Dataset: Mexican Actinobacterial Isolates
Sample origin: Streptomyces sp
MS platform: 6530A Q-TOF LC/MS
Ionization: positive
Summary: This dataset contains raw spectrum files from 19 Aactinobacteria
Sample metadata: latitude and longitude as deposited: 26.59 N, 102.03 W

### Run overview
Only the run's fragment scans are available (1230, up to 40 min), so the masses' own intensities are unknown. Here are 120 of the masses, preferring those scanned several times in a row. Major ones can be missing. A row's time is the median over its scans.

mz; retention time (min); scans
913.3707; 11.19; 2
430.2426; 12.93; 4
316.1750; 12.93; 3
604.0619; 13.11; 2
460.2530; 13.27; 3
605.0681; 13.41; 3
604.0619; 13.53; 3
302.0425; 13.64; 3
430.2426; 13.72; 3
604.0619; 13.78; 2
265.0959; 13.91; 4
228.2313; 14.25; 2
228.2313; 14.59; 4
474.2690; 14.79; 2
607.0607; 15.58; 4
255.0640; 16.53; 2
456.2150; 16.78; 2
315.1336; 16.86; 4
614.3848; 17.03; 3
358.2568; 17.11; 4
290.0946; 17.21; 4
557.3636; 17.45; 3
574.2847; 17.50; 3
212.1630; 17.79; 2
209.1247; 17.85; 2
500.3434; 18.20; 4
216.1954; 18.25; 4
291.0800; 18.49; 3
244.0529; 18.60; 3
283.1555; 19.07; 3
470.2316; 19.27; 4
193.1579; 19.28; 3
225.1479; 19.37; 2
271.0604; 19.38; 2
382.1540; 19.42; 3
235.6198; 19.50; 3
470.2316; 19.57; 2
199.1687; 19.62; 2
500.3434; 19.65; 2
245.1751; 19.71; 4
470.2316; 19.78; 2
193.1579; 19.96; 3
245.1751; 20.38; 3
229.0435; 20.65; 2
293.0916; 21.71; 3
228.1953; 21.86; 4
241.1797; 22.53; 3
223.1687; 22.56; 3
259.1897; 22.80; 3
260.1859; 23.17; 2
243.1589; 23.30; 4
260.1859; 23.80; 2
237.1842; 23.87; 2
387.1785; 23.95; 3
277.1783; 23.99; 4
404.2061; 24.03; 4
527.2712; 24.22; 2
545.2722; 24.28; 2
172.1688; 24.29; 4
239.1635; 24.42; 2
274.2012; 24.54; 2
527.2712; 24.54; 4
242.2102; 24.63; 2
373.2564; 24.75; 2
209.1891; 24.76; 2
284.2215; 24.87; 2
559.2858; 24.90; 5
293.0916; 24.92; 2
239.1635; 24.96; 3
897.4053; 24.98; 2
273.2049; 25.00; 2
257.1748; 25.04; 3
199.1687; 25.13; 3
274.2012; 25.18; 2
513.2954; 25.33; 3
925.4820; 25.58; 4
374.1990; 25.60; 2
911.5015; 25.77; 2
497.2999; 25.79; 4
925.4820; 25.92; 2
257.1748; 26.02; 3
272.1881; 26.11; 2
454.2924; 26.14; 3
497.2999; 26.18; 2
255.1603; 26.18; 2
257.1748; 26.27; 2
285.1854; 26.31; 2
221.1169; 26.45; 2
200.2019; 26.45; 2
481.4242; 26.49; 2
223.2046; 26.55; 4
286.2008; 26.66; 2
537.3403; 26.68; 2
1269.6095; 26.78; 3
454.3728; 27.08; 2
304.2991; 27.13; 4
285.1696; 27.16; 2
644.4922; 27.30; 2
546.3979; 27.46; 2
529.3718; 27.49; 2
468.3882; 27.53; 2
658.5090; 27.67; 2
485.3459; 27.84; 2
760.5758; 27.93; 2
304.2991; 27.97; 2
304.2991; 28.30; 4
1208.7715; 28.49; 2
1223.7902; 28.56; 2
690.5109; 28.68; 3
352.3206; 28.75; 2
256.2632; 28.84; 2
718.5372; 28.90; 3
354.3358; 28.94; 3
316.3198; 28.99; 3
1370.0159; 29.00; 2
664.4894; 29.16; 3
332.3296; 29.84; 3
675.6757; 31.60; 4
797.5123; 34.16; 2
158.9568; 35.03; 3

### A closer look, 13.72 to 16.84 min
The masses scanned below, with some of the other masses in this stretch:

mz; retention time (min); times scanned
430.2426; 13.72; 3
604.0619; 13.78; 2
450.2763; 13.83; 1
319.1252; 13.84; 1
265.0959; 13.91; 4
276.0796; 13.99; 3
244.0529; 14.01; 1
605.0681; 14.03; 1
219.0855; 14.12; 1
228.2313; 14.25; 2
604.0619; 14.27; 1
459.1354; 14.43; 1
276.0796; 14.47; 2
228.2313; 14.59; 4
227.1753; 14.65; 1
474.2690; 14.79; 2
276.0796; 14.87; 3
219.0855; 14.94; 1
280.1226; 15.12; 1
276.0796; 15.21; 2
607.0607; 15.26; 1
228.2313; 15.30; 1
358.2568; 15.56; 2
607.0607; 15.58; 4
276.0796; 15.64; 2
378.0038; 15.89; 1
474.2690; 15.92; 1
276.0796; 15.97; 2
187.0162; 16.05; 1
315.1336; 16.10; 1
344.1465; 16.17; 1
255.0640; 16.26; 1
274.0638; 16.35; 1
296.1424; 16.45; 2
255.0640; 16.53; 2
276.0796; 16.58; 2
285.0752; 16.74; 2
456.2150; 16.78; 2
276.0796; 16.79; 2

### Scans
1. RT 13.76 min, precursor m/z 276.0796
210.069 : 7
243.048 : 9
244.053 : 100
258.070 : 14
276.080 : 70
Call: C13H13N3O2S, seen as [M+H]+. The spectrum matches Collismycin A, COc1cc(-c2ccccn2)nc(C=NO)c1SC (MSI level 2). (Organoheterocyclic compounds / Pyridines and derivatives).
Assigned peaks:
- m/z 210.069 C9H12N3OS+ (loss of C4H2O)
- m/z 244.053 C12H10N3OS+ (loss of CH4O)
- m/z 258.070 C13H12N3OS+ (loss of H2O)
- m/z 276.080 C13H14N3O2S+ precursor

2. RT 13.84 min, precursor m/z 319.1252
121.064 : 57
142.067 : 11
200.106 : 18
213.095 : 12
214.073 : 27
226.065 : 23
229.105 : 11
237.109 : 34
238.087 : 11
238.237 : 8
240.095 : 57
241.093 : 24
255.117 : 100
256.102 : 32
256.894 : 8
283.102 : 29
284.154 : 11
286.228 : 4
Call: Best ion formula, uncertain: C16H19N2O5+. A better scan would help confirm this. Some main peaks are unassigned, so the spectrum may be mixed.

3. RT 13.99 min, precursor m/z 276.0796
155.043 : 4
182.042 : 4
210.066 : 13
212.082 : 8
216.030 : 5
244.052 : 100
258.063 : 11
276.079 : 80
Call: C13H13N3O2S, [M+H]+: Collismycin A or an isomer (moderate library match). c1(SC)c(OC)cc(-c2ccccn2)nc1C=NO. Class: Pyridines and derivatives.
Assigned peaks:
- m/z 210.066 C12H8N3O+
- m/z 212.082 C12H10N3O+ (loss of CH4OS)
- m/z 244.052 C12H10N3OS+ (loss of CH4O)
- m/z 276.079 C13H14N3O2S+ precursor

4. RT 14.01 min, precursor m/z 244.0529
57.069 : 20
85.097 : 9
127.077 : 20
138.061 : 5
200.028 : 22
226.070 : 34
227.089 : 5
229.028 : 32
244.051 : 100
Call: Best ion formula, uncertain: C12H10N3OS+. May be an in-source fragment.

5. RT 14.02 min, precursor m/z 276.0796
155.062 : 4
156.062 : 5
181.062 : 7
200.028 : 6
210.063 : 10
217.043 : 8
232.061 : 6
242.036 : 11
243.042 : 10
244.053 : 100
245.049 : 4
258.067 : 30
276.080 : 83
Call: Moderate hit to Collismycin A, COc1cc(-c2ccccn2)nc(C=NO)c1SC; C13H13N3O2S as [M+H]+. The formula is firmer than the structure. Compound class: Organoheterocyclic compounds > Pyridines and derivatives.
Assigned peaks:
- m/z 217.043 C11H9N2OS+ (loss of C2H5NO)
- m/z 242.036 C12H8N3OS+
- m/z 244.053 C12H10N3OS+ (loss of CH4O)
- m/z 258.067 C13H12N3OS+ (loss of H2O)
- m/z 276.080 C13H14N3O2S+ precursor

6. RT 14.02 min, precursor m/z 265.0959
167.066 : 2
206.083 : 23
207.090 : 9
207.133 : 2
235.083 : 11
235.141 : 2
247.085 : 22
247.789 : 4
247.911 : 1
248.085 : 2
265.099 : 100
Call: Reads as calcium adduct ion (CaC13H21OS+).

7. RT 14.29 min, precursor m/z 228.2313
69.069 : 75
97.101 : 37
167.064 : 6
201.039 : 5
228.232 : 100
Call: Ion formula C14H30NO+; adduct and structure open.
Assigned peaks:
- m/z 69.069 C5H9+
- m/z 97.101 C7H13+
- m/z 228.232 C14H30NO+ precursor

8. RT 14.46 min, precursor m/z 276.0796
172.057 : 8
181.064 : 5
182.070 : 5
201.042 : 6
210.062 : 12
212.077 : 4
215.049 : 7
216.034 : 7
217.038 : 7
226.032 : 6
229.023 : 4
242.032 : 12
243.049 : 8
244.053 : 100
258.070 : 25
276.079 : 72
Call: Level 3: C13H13N3O2S | [M+H]+ | Collismycin A or isomer | COc1cc(-c2ccccn2)nc(C=NO)c1SC. Class: Organoheterocyclic compounds > Pyridines and derivatives.
Assigned peaks:
- m/z 182.070 C11H8N3+ (loss of C2H6O2S)
- m/z 244.053 C12H10N3OS+ (loss of CH4O)
- m/z 258.070 C13H12N3OS+ (loss of H2O)
- m/z 276.079 C13H14N3O2S+ precursor

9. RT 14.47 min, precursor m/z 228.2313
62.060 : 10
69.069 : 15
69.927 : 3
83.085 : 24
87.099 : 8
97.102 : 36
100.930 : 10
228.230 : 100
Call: Ion C14H30NO+, likely [M+H]+ of C14H29NO; structure open.
Assigned peaks:
- m/z 62.060 C2H8NO+
- m/z 69.069 C5H9+
- m/z 83.085 C6H11+
- m/z 97.102 C7H13+
- m/z 228.230 C14H30NO+ precursor
Possible structures for C14H29NO [M+H]+ (probability):
- 23% 2-(cyclododecylamino)ethanol, OCCNC1CCCCCCCCCCC1
- 77% something else

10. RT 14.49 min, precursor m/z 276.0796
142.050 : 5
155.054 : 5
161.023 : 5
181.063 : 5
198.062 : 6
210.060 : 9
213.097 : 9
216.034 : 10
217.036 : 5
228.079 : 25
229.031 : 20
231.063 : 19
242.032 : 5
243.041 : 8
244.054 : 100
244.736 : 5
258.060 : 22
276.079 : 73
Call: [M+H]+ of C13H13N3O2S, probably Collismycin A, COc1cc(-c2ccccn2)nc(C=NO)c1SC. Likely class: Pyridines and derivatives.
Assigned peaks:
- m/z 210.060 C10H12NO2S+ (loss of C3H2N2)
- m/z 244.054 C12H10N3OS+ (loss of CH4O)
- m/z 276.079 C13H14N3O2S+ precursor
Possible structures for C13H13N3O2S [M+H]+ (probability):
- 83% Collismycin A, COc1cc(-c2ccccn2)nc(C=NO)c1SC
- 17% something else

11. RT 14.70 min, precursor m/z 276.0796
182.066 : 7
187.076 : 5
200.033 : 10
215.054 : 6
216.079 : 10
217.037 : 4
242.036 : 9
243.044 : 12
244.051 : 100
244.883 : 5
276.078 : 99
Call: Tentative: Collismycin A (C13H13N3O2S, [M+H]+), COc1cc(-c2ccccn2)nc(C=NO)c1SC, or a close isomer. Compound class: Organoheterocyclic compounds > Pyridines and derivatives.
Assigned peaks:
- m/z 242.036 C12H8N3OS+
- m/z 244.051 C12H10N3OS+ (loss of CH4O)
- m/z 276.078 C13H14N3O2S+ precursor

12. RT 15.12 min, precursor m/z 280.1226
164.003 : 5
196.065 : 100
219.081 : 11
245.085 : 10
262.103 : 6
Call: Ion C12H18N5OS+, likely [M+H]+ of C12H17N5OS; structure open. A better scan would help confirm this.
Assigned peaks:
- m/z 196.065 C7H10N5S+ (loss of C5H8O)
- m/z 245.085 C12H13N4S+ (loss of H2O + NH3)
Possible structures for C12H17N5OS [M+H]+ (probability):
- 15% CSc1nc(NCC=C(C)CO)c2c(ncn2C)n1
- 5% CSc1nc(NCC=C(C)CO)c2ncn(C)c2n1 (in silico)
- 4% CSc1nc(N(C)CC=C(C)CO)c2[nH]cnc2n1 (in silico)
- 76% something else

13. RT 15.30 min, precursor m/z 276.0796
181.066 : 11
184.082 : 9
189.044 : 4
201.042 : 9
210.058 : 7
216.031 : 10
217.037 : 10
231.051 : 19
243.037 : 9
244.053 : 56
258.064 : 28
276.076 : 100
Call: Ion formula C13H14N3O2S+; adduct and structure open. A better scan would help confirm this.

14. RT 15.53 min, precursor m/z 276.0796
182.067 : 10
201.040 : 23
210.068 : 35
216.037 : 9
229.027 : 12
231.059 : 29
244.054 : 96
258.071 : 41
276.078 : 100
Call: Formula C13H13N3O2S, ion [M+H]+. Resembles Collismycin A (COc1cc(-c2ccccn2)nc(C=NO)c1SC) but not peak for peak; possibly an isomer. Belongs to Organoheterocyclic compounds / Pyridines and derivatives.
Assigned peaks:
- m/z 231.059 C12H11N2OS+ (loss of CH3NO)
- m/z 244.054 C12H10N3OS+ (loss of CH4O)
- m/z 258.071 C13H12N3OS+ (loss of H2O)
- m/z 276.078 C13H14N3O2S+ precursor

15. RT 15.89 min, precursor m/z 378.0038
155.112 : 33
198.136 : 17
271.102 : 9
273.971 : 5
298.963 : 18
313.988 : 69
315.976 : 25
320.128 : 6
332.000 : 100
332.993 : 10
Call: Precursor loses CH2O2 to 332.000, CH2O2 + H2O to 313.988.

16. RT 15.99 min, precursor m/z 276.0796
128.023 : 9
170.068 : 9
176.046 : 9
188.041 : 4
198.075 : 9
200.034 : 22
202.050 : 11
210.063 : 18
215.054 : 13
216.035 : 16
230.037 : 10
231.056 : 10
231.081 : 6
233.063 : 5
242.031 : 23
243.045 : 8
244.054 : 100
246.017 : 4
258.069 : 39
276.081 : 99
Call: C13H13N3O2S, [M+H]+: Collismycin A or an isomer (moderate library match). COc1cc(-c2ccccn2)nc(C=NO)c1SC. Belongs to Organoheterocyclic compounds / Pyridines and derivatives.
Assigned peaks:
- m/z 231.056 C12H11N2OS+ (loss of CH3NO)
- m/z 244.054 C12H10N3OS+ (loss of CH4O)
- m/z 258.069 C13H12N3OS+ (loss of H2O)
- m/z 276.081 C13H14N3O2S+ precursor

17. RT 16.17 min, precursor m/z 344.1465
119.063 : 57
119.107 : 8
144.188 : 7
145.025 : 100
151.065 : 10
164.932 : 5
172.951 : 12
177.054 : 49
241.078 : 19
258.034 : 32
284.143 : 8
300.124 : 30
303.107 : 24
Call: Best ion formula, uncertain: C19H22NO5+. A better scan would help confirm this. Some main peaks are unassigned, so the spectrum may be mixed.

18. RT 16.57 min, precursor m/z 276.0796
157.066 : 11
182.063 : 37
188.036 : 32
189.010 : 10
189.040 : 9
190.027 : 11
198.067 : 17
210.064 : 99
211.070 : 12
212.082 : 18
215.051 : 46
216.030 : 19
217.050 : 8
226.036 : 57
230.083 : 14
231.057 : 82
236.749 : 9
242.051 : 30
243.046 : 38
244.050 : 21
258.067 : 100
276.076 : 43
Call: Tentatively Collismycin A, COc1cc(-c2ccccn2)nc(C=NO)c1SC (C13H13N3O2S, [M+H]+).
Assigned peaks:
- m/z 157.066 C11H9O+
- m/z 182.063 C9H12NOS+ (loss of C4H2N2O)
- m/z 189.010 C9H5N2OS+ (loss of C4H9NO)
- m/z 210.064 C12H8N3O+
- m/z 212.082 C12H10N3O+ (loss of CH4OS)
- m/z 231.057 C12H11N2OS+ (loss of CH3NO)
- m/z 258.067 C13H12N3OS+ (loss of H2O)
- m/z 276.076 C13H14N3O2S+ precursor
Possible structures for C13H13N3O2S [M+H]+ (probability):
- 52% Collismycin A, COc1cc(-c2ccccn2)nc(C=NO)c1SC
- 48% something else

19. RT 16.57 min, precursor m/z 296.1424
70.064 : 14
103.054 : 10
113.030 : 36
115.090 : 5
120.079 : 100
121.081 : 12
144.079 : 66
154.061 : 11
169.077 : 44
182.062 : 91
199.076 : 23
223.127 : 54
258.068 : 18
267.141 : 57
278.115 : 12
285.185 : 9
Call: Ranked ion formulas (unconfirmed): C14H22N3O2S+ 0.35. Fragments with one fitting formula: 70.064 C4H8N+.

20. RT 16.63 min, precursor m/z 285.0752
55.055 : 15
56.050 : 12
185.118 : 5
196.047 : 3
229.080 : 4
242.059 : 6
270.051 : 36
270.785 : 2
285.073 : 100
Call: Ion C16H13O5+, likely [M+H]+ of C16H12O5; structure open.
Assigned peaks:
- m/z 55.055 C4H7+
- m/z 285.073 C16H13O5+ precursor
Possible structures for C16H12O5 [M+H]+ (probability):
- 13% biochanin A, COc1ccc(-c2coc3cc(O)cc(O)c3c2=O)cc1
- 3% Genkwanin, COc1cc(O)c2c(=O)cc(-c3ccc(O)cc3)oc2c1
- 84% something else

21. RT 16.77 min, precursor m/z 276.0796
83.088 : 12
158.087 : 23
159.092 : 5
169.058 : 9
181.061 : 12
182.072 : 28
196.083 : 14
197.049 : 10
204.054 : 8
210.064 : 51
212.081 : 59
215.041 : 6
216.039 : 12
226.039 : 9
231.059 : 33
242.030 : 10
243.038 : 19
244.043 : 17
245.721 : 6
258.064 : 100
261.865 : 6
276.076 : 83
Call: Ion formula C13H14N3O2S+; adduct and structure open. A better scan would help confirm this.

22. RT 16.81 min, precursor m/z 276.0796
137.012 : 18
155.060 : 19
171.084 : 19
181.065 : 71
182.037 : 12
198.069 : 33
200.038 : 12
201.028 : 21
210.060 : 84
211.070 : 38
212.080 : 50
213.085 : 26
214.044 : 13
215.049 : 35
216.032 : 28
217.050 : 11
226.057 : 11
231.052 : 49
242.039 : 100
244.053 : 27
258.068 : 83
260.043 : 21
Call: Best ion formula, uncertain: C13H14N3O2S+.
Assigned peaks:
- m/z 155.060 C10H7N2+
- m/z 182.037 C7H8N3OS+ (loss of C6H6O)
- m/z 210.060 C10H12NO2S+ (loss of C3H2N2)
- m/z 212.080 C12H10N3O+ (loss of CH4OS)
- m/z 214.044 C11H8N3S+ (loss of C2H6O2)
- m/z 242.039 C12H8N3OS+
- m/z 244.053 C12H10N3OS+ (loss of CH4O)
- m/z 258.068 C13H12N3OS+ (loss of H2O)
Possible structures for C13H13N3O2S [M+H]+ (probability):
- 43% Collismycin A, COc1cc(-c2ccccn2)nc(C=NO)c1SC
- 57% something else

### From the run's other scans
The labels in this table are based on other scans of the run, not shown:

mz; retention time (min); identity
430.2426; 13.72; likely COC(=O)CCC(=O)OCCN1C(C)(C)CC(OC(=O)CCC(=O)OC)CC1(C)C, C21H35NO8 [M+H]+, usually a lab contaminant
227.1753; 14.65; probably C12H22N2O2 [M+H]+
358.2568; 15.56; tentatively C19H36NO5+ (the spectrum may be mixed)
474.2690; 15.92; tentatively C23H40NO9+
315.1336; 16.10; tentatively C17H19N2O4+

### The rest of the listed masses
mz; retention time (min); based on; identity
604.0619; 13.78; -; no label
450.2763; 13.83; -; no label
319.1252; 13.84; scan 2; tentatively C16H19N2O5+ (the spectrum may be mixed)
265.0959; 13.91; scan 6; probably a calcium adduct ion
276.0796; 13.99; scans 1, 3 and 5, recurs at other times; putatively Collismycin A, C13H13N3O2S [M+H]+ (perhaps background, or a peak's tail)
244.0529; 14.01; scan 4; tentatively C12H10N3OS+
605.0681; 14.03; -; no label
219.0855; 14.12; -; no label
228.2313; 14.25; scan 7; C14H30NO+
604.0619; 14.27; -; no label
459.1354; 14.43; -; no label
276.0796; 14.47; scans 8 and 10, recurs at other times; likely Collismycin A, C13H13N3O2S [M+H]+ (perhaps background, or a peak's tail)
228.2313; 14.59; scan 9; probably C14H29NO [M+H]+
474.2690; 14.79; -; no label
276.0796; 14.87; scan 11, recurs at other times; tentatively Collismycin A or an isomer, C13H13N3O2S [M+H]+ (perhaps background, or a peak's tail)
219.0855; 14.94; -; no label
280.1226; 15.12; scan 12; probably C12H17N5OS [M+H]+
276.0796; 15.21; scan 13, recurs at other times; probably C13H14N3O2S+ (perhaps background, or a peak's tail)
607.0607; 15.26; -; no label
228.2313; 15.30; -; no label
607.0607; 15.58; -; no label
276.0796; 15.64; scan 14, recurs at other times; tentatively Collismycin A or an isomer, C13H13N3O2S [M+H]+ (perhaps background, or a peak's tail)
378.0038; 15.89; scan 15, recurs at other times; no label (perhaps background, or a peak's tail)
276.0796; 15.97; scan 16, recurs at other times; tentatively Collismycin A or an isomer, C13H13N3O2S [M+H]+ (perhaps background, or a peak's tail)
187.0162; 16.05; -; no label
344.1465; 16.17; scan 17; tentatively C19H22NO5+ (the spectrum may be mixed)
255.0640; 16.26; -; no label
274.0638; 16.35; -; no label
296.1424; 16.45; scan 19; no label
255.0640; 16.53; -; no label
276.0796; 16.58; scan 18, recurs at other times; tentatively Collismycin A, C13H13N3O2S [M+H]+ (perhaps background, or a peak's tail)
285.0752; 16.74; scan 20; probably C16H12O5 [M+H]+
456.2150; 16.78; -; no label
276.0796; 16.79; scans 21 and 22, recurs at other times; probably C13H14N3O2S+ (perhaps background, or a peak's tail)